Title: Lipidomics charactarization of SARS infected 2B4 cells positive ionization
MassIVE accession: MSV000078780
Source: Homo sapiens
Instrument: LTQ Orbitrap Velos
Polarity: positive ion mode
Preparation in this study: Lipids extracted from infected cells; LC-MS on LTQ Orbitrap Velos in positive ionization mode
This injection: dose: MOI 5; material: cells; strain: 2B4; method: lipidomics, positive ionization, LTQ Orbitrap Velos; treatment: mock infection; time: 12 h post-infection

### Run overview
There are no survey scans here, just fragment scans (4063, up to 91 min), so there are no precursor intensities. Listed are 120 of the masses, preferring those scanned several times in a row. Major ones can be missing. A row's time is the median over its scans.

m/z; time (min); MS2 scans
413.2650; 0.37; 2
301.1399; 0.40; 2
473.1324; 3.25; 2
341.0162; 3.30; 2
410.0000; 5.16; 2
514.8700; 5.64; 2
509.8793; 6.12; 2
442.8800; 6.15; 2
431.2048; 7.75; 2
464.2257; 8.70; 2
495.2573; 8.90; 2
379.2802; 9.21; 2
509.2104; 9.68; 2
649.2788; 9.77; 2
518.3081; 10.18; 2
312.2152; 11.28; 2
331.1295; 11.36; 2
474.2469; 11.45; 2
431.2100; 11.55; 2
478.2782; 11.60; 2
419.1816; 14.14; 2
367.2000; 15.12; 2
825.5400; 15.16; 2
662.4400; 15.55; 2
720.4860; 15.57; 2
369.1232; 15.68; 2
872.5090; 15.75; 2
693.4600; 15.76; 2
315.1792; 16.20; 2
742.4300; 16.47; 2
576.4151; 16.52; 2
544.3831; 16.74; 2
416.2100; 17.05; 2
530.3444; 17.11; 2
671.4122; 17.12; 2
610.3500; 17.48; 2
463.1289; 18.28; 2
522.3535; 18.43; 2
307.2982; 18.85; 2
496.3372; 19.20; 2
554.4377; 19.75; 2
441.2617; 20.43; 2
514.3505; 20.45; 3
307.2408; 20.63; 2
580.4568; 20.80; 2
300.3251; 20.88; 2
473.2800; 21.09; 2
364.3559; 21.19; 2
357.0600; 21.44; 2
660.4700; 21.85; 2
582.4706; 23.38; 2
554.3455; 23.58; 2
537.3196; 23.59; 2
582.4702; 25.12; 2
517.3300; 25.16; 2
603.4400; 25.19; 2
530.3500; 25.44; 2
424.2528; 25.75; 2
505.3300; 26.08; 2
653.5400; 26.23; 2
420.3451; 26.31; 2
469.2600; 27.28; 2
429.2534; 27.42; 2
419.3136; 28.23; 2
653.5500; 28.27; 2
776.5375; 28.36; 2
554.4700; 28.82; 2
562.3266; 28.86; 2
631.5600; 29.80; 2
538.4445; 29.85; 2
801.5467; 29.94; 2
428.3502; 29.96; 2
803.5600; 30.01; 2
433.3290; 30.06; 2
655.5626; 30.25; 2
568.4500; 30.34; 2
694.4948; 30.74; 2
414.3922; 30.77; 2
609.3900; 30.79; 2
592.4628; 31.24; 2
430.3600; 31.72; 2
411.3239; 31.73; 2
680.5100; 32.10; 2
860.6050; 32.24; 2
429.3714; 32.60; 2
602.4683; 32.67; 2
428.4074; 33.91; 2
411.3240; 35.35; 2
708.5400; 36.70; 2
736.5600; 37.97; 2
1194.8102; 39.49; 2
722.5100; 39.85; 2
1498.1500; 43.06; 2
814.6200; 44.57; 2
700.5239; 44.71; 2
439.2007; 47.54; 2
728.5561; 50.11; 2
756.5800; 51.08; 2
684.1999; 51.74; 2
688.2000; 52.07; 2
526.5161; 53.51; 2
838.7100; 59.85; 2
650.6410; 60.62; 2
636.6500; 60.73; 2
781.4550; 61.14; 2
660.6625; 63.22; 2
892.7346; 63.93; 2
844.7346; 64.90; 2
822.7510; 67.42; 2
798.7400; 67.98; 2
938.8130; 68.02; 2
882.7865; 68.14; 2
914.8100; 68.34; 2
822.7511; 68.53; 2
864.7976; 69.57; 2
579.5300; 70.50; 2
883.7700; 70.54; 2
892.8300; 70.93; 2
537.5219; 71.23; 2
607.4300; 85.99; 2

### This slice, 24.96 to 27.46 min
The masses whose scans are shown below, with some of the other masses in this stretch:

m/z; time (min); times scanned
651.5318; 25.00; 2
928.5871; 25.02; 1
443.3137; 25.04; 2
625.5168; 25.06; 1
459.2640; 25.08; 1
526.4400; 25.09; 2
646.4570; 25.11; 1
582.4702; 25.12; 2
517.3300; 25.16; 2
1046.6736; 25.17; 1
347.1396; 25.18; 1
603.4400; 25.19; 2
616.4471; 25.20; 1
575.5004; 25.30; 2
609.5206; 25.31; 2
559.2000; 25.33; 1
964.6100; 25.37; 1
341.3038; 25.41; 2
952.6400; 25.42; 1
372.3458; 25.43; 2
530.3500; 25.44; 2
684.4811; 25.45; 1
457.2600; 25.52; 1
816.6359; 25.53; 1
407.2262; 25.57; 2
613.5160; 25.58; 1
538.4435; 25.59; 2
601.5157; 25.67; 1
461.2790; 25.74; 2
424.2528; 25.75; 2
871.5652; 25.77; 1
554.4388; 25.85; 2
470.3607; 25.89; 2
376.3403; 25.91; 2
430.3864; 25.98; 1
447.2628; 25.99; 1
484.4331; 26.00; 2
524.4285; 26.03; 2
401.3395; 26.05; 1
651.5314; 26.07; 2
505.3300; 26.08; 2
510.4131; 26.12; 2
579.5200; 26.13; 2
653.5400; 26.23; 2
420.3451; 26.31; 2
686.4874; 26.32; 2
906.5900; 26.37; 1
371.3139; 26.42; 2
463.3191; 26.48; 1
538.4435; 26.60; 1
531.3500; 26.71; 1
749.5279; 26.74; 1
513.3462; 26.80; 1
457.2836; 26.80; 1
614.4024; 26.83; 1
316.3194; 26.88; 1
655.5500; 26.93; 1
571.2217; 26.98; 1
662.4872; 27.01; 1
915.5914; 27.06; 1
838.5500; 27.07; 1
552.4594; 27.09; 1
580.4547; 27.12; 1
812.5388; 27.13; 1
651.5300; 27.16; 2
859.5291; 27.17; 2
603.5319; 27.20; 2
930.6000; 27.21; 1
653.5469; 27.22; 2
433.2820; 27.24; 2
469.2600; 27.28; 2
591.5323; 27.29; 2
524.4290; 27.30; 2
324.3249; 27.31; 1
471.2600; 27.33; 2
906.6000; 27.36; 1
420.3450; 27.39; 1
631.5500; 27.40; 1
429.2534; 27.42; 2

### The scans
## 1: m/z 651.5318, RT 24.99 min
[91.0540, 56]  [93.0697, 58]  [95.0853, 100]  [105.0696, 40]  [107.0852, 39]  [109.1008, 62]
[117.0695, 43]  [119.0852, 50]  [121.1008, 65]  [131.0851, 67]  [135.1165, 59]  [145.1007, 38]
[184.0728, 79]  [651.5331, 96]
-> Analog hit: DG 36:6 | [M+H-H2O]+ | delta +56.0626 | +C4H8. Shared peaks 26, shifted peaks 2. That gives C43H71O4+. Treat the relationship as a lead only.
Assigned peaks: 91.0540 = C7H7+; 93.0697 = C7H9+; 95.0853 = C7H11+; 105.0696 = C8H9+; 107.0852 = C8H11+; 109.1008 = C8H13+; 117.0695 = C9H9+; 119.0852 = C9H11+; 121.1008 = C9H13+; 131.0851 = C10H11+; 135.1165 = C10H15+; 145.1007 = C11H13+; 651.5331 = C43H71O4+ precursor

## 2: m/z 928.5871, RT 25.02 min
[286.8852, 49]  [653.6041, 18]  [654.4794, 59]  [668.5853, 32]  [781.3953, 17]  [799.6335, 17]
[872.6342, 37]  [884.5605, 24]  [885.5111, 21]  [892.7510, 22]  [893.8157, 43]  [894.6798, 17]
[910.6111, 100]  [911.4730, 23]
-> Tentative composition C49H87NO13P+. Another ion of the same compound would help confirm this.

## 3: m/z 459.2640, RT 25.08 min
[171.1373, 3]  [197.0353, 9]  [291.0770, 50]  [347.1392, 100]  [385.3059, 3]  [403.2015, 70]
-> Tentative composition C27H40O4P+. (p = 0.54).
Assigned peaks: 197.0353 = C9H10O3P+; 291.0770 = C15H16O4P+; 347.1392 = C19H24O4P+; 403.2015 = C23H32O4P+

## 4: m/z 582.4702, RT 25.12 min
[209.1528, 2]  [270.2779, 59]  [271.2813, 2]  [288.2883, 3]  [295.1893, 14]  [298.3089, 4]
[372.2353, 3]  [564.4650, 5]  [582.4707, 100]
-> Tentative composition C34H64NO6+. (p = 0.78).
Assigned peaks: 270.2779 = C17H36NO+; 288.2883 = C17H38NO2+; 295.1893 = C17H27O4+; 298.3089 = C19H40NO+; 372.2353 = C19H34NO6+; 582.4707 = C34H64NO6+ precursor

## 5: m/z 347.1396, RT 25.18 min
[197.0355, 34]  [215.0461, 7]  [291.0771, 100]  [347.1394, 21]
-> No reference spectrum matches. Tentative formulas, best first: C19H24O4P+, score 0.61; C20H24ClO3+, score 0.20. The first would be C19H23O4P as [M+H]+. If C19H24O4P+: peaks explained: 291.0771 C15H16O4P+, 215.0461 C9H12O4P+, 197.0355 C9H10O3P+. Losses from the precursor: C4H8 to 291.0771.

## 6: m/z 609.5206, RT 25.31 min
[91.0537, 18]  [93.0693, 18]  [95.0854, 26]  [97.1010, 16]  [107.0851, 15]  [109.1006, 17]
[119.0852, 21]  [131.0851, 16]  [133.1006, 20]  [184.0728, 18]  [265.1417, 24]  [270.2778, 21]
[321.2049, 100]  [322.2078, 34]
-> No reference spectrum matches. Formula: undetermined. Small ions: 133.1006 C10H13+, 131.0851 C10H11+, 119.0852 C9H11+, 109.1006 C8H13+, 107.0851 C8H11+, 97.1010 C7H13+, 95.0854 C7H11+, 93.0693 C7H9+, 91.0537 C7H7+. Commonly read as 91.0537 (benzyl or tropylium), though other structures fit.

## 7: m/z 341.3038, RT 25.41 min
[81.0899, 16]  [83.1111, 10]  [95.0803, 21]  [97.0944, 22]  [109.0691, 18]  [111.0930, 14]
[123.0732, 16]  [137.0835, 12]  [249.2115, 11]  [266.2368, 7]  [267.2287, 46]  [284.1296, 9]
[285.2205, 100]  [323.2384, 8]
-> Tentative composition C21H41O3+. A better scan would help confirm this. Much of the strong signal is not assigned to this ion.

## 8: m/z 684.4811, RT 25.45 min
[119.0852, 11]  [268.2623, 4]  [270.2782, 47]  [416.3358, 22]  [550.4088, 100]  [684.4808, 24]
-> Level 4: C41H65NO7 | [M+H]+.
Assigned peaks: 119.0852 = C9H11+; 268.2623 = C17H34NO+; 270.2782 = C17H36NO+; 416.3358 = C23H46NO5+; 550.4088 = C32H56NO6+; 684.4808 = C41H66NO7+ precursor

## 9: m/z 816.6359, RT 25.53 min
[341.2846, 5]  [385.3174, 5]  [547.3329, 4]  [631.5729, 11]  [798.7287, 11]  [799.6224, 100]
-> The ion is C42H90NO13+. A better scan would help confirm this. Much of the strong signal is not assigned to this ion.

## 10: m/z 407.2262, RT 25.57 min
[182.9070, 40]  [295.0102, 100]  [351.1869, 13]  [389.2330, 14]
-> Tentative composition C20H39O4S2+. A better scan would help confirm this. Much of the strong signal is not assigned to this ion.

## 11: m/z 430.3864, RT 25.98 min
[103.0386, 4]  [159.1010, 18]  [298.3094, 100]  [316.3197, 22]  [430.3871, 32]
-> Tentative composition C25H52NO4+. (p = 0.79).
Assigned peaks: 159.1010 = C8H15O3+; 298.3094 = C19H40NO+; 316.3197 = C19H42NO2+; 430.3871 = C25H52NO4+ precursor

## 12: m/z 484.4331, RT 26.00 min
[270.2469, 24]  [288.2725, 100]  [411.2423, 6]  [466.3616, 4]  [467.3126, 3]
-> Tentative composition C29H58NO4+. A better scan would help confirm this. Much of the strong signal is not assigned to this ion.

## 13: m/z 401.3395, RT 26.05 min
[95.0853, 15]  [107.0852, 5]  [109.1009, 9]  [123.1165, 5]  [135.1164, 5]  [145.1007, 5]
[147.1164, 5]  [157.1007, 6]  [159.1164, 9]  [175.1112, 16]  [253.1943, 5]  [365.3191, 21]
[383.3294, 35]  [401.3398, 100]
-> Ion C27H45O2+, likely [M+H]+ of C27H44O2; structure open. (p = 0.90). Class: Steroids and steroid derivatives.
Assigned peaks: 95.0853 = C7H11+; 107.0852 = C8H11+; 109.1009 = C8H13+; 123.1165 = C9H15+; 135.1164 = C10H15+; 145.1007 = C11H13+; 147.1164 = C11H15+; 157.1007 = C12H13+; 159.1164 = C12H15+; 175.1112 = C12H15O+; 365.3191 = C27H41+; 383.3294 = C27H43O+; 401.3398 = C27H45O2+ precursor
Ranked candidates for C27H44O2 [M+H]+: 0.15 CC(C)CCCC(C)C1CCC2C3CC(O)C4=CC(=O)CCC4(C)C3CCC12C; 0.08 CC(C)CCCC(C)C1CCC2C3CCC45OC4C(=O)CCC5(C)C3CCC12C; 0.07 CC(C)CCCC(C)C1CCC2C3C(O)CC4=CCC(=O)CC4(C)C3CCC12C; 0.70 other

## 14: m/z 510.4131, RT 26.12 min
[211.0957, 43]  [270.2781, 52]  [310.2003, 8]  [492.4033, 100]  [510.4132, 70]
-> The ion is C30H56NO5+. (p = 0.98).
Assigned peaks: 211.0957 = C11H15O4+; 270.2781 = C17H36NO+; 310.2003 = C17H28NO4+; 492.4033 = C30H54NO4+; 510.4132 = C30H56NO5+ precursor

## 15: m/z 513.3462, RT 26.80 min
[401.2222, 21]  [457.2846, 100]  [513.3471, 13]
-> Tentative composition C32H50O3P+. (p = 0.72).
Assigned peaks: 401.2222 = C24H34O3P+; 457.2846 = C28H42O3P+; 513.3471 = C32H50O3P+ precursor
Ranked candidates for C32H49O3P [M+H]+: 0.12 CC(C)COp1oc2c(C(C)(C)C)cc(C(C)(C)C)cc2c2cc(C(C)(C)C)cc(C(C)(C)C)c2o1; 0.08 CCCCOp1oc2c(C(C)(C)C)cc(C(C)(C)C)cc2c2cc(C(C)(C)C)cc(C(C)(C)C)c2o1 (in silico); 0.04 CC(C)COp1oc2c(CC(C)C)cc(CC(C)C)cc2c2cc(CC(C)C)cc(CC(C)C)c2o1; 0.76 other

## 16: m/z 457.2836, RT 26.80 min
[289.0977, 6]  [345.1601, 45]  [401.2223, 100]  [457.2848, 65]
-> Ion C28H42O3P+, likely [M+H]+ of C28H41O3P; structure open. (p = 0.71).
Assigned peaks: 289.0977 = C16H18O3P+; 345.1601 = C20H26O3P+; 401.2223 = C24H34O3P+; 457.2848 = C28H42O3P+ precursor
Ranked candidates for C28H41O3P [M+H]+: 0.27 CC(C)(C)c1cc(C(C)(C)C)c2op(O)oc3c(C(C)(C)C)cc(C(C)(C)C)cc3c2c1; 0.73 other

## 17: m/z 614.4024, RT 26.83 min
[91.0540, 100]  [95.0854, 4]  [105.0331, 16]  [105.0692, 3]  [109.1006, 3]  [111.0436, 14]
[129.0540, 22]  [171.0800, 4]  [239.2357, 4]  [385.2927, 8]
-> Ion C36H56NO7+, likely [M+NH4]+ of C36H52O7; structure open. (p = 0.86).
Assigned peaks: 91.0540 = C7H7+; 105.0331 = C7H5O+; 111.0436 = C6H7O2+; 129.0540 = C6H9O3+; 385.2927 = C22H41O5+
Ranked candidates for C36H52O7 [M+NH4]+: 0.18 CCCCCCCCCCCCCCCC(=O)OCC(O)C1OC(c2ccccc2)OC2COC(c3ccccc3)OC21; 0.10 CC(C)CCCCCCCCCCCCC(=O)OCC(O)C1OC(c2ccccc2)OC2COC(c3ccccc3)OC21; 0.72 other

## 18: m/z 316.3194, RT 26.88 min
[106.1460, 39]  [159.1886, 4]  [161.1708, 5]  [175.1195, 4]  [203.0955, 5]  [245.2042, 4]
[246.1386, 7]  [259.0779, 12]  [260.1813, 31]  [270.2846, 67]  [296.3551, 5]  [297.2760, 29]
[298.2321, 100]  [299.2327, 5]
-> Tentative composition C19H42NO2+.

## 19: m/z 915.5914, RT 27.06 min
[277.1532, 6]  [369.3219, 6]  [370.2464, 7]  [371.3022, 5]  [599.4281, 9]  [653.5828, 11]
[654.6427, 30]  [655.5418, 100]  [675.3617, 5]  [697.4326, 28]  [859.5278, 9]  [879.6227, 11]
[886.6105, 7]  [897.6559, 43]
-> Tentative composition C49H88O13P+. A better scan would help confirm this.

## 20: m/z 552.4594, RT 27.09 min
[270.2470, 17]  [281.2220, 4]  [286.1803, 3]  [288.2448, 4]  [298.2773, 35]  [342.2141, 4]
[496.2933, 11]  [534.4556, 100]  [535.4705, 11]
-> Tentative composition C33H62NO5+. A better scan would help confirm this.

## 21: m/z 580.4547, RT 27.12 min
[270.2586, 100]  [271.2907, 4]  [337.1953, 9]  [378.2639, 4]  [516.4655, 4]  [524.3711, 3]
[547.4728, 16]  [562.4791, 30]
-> Tentative composition C34H62NO6+. A better scan would help confirm this. Much of the strong signal is not assigned to this ion.

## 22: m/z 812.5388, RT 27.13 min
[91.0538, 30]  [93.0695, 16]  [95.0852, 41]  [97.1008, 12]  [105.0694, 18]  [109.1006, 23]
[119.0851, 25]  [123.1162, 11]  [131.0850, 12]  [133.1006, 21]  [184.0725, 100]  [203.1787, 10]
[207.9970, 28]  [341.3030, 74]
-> Ion C44H79NO10P+, likely [M+H]+ of C44H78NO10P; structure open. (p = 0.99). Class: Glycerophospholipids.
Assigned peaks: 91.0538 = C7H7+; 93.0695 = C7H9+; 95.0852 = C7H11+; 97.1008 = C7H13+; 105.0694 = C8H9+; 109.1006 = C8H13+; 119.0851 = C9H11+; 123.1162 = C9H15+; 131.0850 = C10H11+; 133.1006 = C10H13+; 184.0725 = C5H15NO4P+; 203.1787 = C15H23+; 341.3030 = C21H41O3+

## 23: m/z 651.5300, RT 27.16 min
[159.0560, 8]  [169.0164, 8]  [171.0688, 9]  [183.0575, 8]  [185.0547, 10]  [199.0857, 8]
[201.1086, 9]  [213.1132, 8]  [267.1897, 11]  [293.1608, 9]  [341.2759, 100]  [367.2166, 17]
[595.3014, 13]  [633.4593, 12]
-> The ion is C43H71O4+. A better scan would help confirm this. Much of the strong signal is not assigned to this ion.

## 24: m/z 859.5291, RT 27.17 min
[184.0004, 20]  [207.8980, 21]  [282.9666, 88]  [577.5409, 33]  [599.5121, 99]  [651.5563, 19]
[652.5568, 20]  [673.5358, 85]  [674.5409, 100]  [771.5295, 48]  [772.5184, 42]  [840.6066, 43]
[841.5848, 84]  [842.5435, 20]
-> Tentative composition C45H80O13P+. A better scan would help confirm this.

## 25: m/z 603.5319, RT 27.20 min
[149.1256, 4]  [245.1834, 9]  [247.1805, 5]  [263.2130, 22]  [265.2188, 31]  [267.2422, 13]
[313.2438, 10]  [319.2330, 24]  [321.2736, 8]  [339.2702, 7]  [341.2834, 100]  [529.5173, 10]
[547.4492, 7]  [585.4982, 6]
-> Tentative composition C39H71O4+. A better scan would help confirm this. Much of the strong signal is not assigned to this ion.

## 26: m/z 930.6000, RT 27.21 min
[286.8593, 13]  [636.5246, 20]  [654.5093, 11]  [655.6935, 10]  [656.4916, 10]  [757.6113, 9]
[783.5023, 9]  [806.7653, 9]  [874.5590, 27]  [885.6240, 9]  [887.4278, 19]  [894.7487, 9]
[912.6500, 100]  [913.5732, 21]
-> Tentative composition C49H89NO13P+. A better scan would help confirm this.

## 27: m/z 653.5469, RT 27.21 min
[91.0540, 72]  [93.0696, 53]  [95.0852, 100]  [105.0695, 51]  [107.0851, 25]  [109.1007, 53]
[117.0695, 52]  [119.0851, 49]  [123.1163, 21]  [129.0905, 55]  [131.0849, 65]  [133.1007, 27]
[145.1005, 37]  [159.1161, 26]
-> The ion is C43H73O4+. (p = 0.98). Class: Glycerolipids.
Assigned peaks: 91.0540 = C7H7+; 93.0696 = C7H9+; 95.0852 = C7H11+; 105.0695 = C8H9+; 107.0851 = C8H11+; 109.1007 = C8H13+; 117.0695 = C9H9+; 119.0851 = C9H11+; 123.1163 = C9H15+; 129.0905 = C7H13O2+; 131.0849 = C10H11+; 133.1007 = C10H13+; 145.1005 = C11H13+; 159.1161 = C12H15+

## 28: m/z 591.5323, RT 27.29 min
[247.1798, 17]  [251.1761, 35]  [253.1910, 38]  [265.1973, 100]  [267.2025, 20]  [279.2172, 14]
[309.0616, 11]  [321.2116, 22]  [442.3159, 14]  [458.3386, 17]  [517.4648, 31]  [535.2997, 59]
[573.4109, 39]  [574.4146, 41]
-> The ion is C38H71O4+. A better scan would help confirm this.

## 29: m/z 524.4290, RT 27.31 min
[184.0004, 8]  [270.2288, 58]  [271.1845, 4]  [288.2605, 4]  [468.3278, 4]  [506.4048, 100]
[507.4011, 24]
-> Tentative composition C31H58NO5+. A better scan would help confirm this. Much of the strong signal is not assigned to this ion.

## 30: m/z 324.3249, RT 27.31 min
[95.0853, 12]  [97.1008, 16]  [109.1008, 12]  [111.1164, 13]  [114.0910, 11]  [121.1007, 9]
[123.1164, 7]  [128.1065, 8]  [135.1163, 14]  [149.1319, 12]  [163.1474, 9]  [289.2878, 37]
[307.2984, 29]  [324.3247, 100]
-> Ion C21H42NO+, likely [M+H]+ of C21H41NO; structure open. (p = 0.94). Class: Fatty Acyls.
Assigned peaks: 95.0853 = C7H11+; 97.1008 = C7H13+; 109.1008 = C8H13+; 111.1164 = C8H15+; 114.0910 = C6H12NO+; 121.1007 = C9H13+; 123.1164 = C9H15+; 128.1065 = C7H14NO+; 135.1163 = C10H15+; 149.1319 = C11H17+; 163.1474 = C12H19+; 289.2878 = C21H37+; 307.2984 = C21H39O+; 324.3247 = C21H42NO+ precursor

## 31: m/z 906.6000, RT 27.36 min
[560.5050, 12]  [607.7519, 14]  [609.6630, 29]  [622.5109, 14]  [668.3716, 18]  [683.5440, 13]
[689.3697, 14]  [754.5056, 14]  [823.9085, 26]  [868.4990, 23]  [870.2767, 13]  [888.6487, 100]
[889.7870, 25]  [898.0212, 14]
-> Tentative composition C47H89NO13P+. Another ion of the same compound would help confirm this. Much of the strong signal is not assigned to this ion.

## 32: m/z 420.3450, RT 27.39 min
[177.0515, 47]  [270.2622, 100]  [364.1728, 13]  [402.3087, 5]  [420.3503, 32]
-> Tentative composition C26H46NO3+. A better scan would help confirm this. Much of the strong signal is not assigned to this ion.

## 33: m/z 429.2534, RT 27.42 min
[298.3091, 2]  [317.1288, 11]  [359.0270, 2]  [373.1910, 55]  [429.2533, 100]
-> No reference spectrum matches. Tentative formulas, best first: C26H38O3P+, score 0.29. Losses from the precursor: C4H8 to 373.1910.

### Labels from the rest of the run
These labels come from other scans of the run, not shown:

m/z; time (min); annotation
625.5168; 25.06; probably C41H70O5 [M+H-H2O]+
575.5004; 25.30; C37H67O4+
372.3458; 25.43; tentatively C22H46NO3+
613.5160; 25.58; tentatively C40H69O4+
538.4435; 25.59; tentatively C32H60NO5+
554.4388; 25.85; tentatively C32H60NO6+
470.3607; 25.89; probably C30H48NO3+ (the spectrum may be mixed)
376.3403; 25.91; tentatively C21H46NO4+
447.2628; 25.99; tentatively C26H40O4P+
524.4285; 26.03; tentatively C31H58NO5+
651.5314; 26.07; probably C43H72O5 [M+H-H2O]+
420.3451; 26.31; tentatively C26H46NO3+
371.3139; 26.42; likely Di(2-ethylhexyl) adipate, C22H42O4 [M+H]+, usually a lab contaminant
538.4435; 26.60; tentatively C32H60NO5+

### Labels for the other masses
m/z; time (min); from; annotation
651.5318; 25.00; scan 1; C43H71O4+
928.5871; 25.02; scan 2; tentatively C49H87NO13P+
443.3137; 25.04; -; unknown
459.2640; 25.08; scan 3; tentatively C27H40O4P+
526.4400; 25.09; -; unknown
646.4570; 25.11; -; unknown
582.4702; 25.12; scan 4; tentatively C34H64NO6+
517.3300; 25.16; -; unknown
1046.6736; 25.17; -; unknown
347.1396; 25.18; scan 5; unknown
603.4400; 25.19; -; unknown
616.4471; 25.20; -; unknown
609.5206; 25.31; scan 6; unknown
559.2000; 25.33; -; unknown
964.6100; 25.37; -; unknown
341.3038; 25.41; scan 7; tentatively C21H41O3+ (the spectrum may be mixed)
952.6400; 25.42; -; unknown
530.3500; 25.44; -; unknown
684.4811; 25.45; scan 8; probably C41H65NO7 [M+H]+
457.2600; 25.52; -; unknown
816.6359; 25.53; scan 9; probably C42H90NO13+ (the spectrum may be mixed)
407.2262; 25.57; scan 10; tentatively C20H39O4S2+ (the spectrum may be mixed)
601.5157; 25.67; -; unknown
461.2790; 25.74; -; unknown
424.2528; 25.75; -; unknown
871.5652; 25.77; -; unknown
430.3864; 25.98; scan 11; tentatively C25H52NO4+
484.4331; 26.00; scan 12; tentatively C29H58NO4+ (the spectrum may be mixed)
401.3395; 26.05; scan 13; probably C27H44O2 [M+H]+
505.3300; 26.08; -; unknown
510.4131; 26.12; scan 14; C30H56NO5+
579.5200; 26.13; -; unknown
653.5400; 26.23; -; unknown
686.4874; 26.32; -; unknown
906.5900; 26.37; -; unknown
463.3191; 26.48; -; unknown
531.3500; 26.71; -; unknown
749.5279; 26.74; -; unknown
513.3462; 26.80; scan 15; tentatively C32H50O3P+
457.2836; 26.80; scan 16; probably C28H41O3P [M+H]+
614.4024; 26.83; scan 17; probably C36H52O7 [M+NH4]+
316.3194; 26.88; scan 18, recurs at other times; tentatively C19H42NO2+ (perhaps background, or a peak's tail)
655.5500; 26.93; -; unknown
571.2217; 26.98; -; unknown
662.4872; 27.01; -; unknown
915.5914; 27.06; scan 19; tentatively C49H88O13P+
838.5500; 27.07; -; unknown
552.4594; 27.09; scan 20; tentatively C33H62NO5+
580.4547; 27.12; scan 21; tentatively C34H62NO6+ (the spectrum may be mixed)
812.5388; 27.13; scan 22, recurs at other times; probably C44H78NO10P [M+H]+ (perhaps background, or a peak's tail)
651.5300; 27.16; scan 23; probably C43H71O4+ (the spectrum may be mixed)
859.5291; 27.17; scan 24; tentatively C45H80O13P+
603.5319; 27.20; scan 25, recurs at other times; tentatively C39H71O4+ (the spectrum may be mixed) (perhaps background, or a peak's tail)
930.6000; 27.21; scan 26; tentatively C49H89NO13P+
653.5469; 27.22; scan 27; C43H73O4+
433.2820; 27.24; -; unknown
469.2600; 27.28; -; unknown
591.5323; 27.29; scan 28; probably C38H71O4+
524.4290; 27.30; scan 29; tentatively C31H58NO5+ (the spectrum may be mixed)
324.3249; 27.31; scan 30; probably C21H41NO [M+H]+
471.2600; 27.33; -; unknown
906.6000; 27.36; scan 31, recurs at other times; tentatively C47H89NO13P+ (the spectrum may be mixed) (perhaps background, or a peak's tail)
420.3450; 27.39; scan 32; tentatively C26H46NO3+ (the spectrum may be mixed)
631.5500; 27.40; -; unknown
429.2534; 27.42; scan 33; unknown